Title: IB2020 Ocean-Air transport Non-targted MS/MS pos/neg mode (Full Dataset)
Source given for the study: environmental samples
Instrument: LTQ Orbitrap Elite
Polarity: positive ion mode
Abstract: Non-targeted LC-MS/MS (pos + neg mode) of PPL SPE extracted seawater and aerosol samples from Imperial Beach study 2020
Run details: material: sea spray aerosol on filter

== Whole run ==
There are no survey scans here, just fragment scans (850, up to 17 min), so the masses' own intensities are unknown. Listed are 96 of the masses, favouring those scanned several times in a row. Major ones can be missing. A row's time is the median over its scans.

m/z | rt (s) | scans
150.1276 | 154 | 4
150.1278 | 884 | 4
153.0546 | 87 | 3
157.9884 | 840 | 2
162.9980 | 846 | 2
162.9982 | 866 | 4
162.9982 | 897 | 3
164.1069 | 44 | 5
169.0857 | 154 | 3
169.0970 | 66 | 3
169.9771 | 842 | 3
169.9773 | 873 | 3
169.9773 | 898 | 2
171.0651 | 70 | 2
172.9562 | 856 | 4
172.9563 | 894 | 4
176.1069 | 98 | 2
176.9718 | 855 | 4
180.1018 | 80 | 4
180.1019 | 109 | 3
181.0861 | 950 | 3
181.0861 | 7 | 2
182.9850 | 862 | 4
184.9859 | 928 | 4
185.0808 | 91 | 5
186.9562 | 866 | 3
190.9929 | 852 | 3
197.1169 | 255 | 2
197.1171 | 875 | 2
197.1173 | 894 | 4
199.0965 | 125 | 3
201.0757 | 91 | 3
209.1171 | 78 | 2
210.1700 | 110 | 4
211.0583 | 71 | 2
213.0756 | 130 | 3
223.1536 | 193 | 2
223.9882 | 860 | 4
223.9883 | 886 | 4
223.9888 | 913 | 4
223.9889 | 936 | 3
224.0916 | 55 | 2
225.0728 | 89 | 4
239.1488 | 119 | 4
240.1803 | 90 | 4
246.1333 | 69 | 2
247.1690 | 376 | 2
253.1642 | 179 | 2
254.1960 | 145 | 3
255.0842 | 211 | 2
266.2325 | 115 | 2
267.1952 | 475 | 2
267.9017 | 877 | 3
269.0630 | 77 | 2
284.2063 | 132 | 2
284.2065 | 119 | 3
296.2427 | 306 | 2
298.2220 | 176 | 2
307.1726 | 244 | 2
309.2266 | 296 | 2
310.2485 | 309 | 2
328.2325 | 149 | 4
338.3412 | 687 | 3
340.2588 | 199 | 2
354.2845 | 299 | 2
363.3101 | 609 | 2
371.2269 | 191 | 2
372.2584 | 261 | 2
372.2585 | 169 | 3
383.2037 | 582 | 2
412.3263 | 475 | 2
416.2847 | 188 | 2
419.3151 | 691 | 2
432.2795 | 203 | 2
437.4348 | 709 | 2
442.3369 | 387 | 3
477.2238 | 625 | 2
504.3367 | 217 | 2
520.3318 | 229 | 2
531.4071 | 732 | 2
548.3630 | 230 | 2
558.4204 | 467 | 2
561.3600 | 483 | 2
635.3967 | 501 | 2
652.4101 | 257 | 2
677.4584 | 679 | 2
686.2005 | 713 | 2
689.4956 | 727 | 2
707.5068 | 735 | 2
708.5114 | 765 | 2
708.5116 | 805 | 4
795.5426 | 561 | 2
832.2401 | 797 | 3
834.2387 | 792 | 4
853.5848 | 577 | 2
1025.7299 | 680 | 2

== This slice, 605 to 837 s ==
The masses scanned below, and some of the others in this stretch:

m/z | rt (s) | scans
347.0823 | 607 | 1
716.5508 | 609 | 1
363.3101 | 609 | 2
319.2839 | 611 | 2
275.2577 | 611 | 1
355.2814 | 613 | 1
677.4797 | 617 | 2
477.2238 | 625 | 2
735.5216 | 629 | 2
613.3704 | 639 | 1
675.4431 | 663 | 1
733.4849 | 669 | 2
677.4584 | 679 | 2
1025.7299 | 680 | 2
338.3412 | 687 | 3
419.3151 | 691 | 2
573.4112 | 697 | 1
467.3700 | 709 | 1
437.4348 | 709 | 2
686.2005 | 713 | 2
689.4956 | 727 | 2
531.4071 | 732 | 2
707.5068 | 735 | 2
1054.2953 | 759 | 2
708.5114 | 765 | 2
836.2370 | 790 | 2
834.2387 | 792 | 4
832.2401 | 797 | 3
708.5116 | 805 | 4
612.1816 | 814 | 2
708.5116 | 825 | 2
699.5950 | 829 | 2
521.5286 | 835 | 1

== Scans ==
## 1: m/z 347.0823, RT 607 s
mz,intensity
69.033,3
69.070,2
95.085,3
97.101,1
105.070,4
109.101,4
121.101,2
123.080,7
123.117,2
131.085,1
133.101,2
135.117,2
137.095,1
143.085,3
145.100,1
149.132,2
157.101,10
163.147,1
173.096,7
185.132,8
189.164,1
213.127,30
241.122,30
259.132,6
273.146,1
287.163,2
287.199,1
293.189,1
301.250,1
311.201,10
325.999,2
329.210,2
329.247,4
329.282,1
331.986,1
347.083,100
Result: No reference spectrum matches. No confident formula. Low-mass fragments fit 143.085 C11H11+, 135.117 C10H15+, 133.101 C10H13+, 123.117 C9H15+, 123.080 C8H11O+, 121.101 C9H13+, 109.101 C8H13+, 105.070 C8H9+, 95.085 C7H11+, 69.033 C4H5O+.

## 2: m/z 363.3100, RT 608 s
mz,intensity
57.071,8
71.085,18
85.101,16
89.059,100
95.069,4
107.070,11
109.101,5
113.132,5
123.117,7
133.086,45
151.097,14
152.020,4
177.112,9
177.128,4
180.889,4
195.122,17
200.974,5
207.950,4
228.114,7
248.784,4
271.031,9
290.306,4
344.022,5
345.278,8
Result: [M+H]+ of C20H42O5; a weak lead is 3,6,9,12-Tetraoxatetracosan-1-ol, CCCCCCCCCCCCOCCOCCOCCOCCO or something close to it. Confidence 0.64.
Peak formulas, by exact mass:
- 195.122: C8H19O5+
- 177.128: C12H17O+
- 151.097: C6H15O4+
- 123.117: C9H15+
- 113.132: C8H17+
- 109.101: C8H13+
- 107.070: C4H11O3+
- 85.101: C6H13+
- 71.085: C5H11+
- 57.071: C4H9+

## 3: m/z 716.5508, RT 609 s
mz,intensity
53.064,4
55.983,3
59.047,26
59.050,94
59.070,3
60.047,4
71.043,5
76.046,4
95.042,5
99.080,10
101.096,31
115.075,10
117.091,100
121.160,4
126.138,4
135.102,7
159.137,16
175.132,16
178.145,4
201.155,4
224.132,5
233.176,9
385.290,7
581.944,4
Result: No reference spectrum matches. No confident formula. Low-mass fragments fit 117.091 C6H13O2+, 115.075 C6H11O2+, 101.096 C6H13O+, 99.080 C6H11O+.

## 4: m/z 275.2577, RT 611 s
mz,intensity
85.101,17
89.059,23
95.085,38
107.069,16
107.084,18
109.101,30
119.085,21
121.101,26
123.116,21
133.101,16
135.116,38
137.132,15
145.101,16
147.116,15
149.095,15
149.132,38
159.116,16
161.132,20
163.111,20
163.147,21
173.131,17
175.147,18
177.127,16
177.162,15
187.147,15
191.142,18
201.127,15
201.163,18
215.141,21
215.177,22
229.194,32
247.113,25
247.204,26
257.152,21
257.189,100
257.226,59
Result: Ion formula C16H35O3+; adduct and structure open. This scan alone may not settle the call.

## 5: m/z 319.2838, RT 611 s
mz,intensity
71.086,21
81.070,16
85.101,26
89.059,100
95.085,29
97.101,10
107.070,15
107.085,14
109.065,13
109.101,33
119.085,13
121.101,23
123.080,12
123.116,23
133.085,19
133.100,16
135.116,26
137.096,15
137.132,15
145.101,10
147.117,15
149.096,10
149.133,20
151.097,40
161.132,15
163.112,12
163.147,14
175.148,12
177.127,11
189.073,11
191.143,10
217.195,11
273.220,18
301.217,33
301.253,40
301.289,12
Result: Ion formula probably C18H39O4+. Confidence 0.58.
Peak formulas, by exact mass:
- 217.195: C16H25+
- 175.148: C13H19+
- 163.147: C12H19+
- 161.132: C12H17+
- 151.097: C6H15O4+
- 149.133: C11H17+
- 147.117: C11H15+
- 137.132: C10H17+
- 137.096: C9H13O+
- 135.116: C10H15+
- 133.100: C10H13+
- 123.116: C9H15+
- 123.080: C8H11O+
- 121.101: C9H13+
- 119.085: C9H11+
- 109.101: C8H13+
- 109.065: C7H9O+
- 107.085: C8H11+
- 107.070: C4H11O3+
- 97.101: C7H13+
- 95.085: C7H11+
- 85.101: C6H13+
- 81.070: C6H9+
- 71.086: C5H11+
Possible structures for C18H38O4 [M+H]+ (probability):
- Triethylene Glycol Monododecyl Ether, CCCCCCCCCCCCOCCOCCOCCO (0.07)
- 2-[2-[2-(9-methylundecoxy)ethoxy]ethoxy]ethanol, CCC(C)CCCCCCCCOCCOCCOCCO (0.05)
- 2-[2-[2-(10-methylundecoxy)ethoxy]ethoxy]ethanol, CC(C)CCCCCCCCCOCCOCCOCCO (0.04)
- other (0.84)

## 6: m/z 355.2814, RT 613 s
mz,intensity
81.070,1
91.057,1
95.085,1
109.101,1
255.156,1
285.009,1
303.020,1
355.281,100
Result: Ion formula C19H40NaO4+; adduct and structure open. Confidence 0.98. Class: Organooxygen compounds. This ion alone may not settle the call.
Peak formulas, by exact mass:
- 355.281: C19H40NaO4+ (precursor)
- 255.156: C12H24NaO4+
- 109.101: C8H13+
- 95.085: C7H11+
- 81.070: C6H9+

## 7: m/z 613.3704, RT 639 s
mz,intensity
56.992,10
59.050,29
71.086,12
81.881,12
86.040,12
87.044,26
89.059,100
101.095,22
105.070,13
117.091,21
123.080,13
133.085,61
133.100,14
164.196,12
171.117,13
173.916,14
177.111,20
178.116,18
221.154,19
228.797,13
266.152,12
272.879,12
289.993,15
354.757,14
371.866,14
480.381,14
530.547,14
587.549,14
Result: Ion formula probably C34H54NaO8+. Confidence 0.59.
Peak formulas, by exact mass:
- 480.381: C29H52O5+•
- 266.152: C15H22O4+•
- 221.154: C14H21O2+
- 171.117: C13H15+
- 123.080: C8H11O+
- 117.091: C6H13O2+
- 105.070: C8H9+
- 101.095: C6H13O+
- 87.044: C4H7O2+
- 71.086: C5H11+
- 59.050: C3H7O+

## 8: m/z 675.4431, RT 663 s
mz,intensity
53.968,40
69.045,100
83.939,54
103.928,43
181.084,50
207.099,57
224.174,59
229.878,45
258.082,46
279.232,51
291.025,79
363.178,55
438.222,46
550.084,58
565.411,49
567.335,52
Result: Ion formula probably C37H64NaO9+. This ion alone may not settle the call.

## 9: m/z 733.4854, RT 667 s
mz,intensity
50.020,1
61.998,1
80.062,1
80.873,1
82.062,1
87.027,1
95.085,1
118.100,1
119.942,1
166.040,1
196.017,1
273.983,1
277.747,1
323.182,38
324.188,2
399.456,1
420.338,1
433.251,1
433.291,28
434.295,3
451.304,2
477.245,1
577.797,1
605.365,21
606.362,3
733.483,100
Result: Ion C40H70NaO10+, likely [M+Na]+ of C40H70O10; structure open. Confidence 0.90.
Peak formulas, by exact mass:
- 733.483: C40H70NaO10+ (precursor)
- 605.365: C32H54NaO9+
- 451.304: C26H43O6+
- 433.291: C24H42NaO5+
- 323.182: C16H28NaO5+

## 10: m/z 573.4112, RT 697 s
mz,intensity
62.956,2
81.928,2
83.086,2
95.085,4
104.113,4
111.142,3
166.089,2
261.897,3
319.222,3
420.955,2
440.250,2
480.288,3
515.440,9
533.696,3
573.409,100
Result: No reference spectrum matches. No confident formula. Low-mass fragments fit 95.085 C7H11+, 83.086 C6H11+.

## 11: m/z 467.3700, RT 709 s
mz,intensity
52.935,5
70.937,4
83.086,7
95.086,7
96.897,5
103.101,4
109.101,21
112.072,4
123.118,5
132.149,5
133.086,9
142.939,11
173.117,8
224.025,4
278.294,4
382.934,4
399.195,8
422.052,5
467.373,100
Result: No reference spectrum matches. No confident formula. Low-mass fragments fit 173.117 C9H17O3+, 133.086 C6H13O3+, 132.149 C6H18N3+, 109.101 C8H13+, 95.086 C7H11+, 83.086 C6H11+.

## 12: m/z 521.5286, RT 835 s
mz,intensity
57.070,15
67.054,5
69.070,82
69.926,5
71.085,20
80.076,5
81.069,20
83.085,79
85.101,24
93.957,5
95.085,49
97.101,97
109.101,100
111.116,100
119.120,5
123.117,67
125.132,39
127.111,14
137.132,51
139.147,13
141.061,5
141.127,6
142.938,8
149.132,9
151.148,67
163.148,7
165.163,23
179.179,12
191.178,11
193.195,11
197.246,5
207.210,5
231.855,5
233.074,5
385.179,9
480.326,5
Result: Ion formula probably C35H69O2+. Confidence 0.56.
Peak formulas, by exact mass:
- 207.210: C15H27+
- 193.195: C14H25+
- 191.178: C14H23+
- 179.179: C13H23+
- 165.163: C12H21+
- 163.148: C12H19+
- 151.148: C11H19+
- 149.132: C11H17+
- 141.127: C9H17O+
- 139.147: C10H19+
- 137.132: C10H17+
- 127.111: C8H15O+
- 125.132: C9H17+
- 123.117: C9H15+
- 111.116: C8H15+
- 109.101: C8H13+
- 97.101: C7H13+
- 95.085: C7H11+
- 85.101: C6H13+
- 83.085: C6H11+
- 81.069: C6H9+
- 71.085: C5H11+
- 69.070: C5H9+
- 67.054: C5H7+
- 57.070: C4H9+

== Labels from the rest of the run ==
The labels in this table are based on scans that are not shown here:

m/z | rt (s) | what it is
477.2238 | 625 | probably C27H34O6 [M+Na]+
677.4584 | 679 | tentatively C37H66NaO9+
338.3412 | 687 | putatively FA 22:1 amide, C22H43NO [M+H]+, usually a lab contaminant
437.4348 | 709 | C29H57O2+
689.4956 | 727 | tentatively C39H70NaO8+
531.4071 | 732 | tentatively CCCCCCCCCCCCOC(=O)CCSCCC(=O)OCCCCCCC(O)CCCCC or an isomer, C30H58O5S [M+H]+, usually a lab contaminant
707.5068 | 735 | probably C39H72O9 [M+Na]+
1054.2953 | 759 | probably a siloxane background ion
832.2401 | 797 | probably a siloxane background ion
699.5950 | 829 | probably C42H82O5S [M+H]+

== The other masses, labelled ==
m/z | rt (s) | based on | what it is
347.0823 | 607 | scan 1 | unlabelled
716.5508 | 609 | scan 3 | unlabelled
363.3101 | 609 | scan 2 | tentatively 3,6,9,12-Tetraoxatetracosan-1-ol or an isomer, C20H42O5 [M+H]+, usually a lab contaminant
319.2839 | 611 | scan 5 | tentatively C18H39O4+
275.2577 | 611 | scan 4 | probably C16H35O3+
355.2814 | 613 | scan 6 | probably C19H40NaO4+
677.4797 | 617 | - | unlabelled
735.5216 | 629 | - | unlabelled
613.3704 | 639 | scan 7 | tentatively C34H54NaO8+
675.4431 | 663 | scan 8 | tentatively C37H64NaO9+
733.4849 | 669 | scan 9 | probably C40H70O10 [M+Na]+
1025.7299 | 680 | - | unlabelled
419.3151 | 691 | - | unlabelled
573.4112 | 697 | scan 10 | unlabelled
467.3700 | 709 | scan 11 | unlabelled
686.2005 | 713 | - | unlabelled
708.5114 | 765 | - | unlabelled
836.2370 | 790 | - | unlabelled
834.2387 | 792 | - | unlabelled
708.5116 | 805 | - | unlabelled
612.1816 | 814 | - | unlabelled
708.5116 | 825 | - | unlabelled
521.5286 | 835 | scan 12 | tentatively C35H69O2+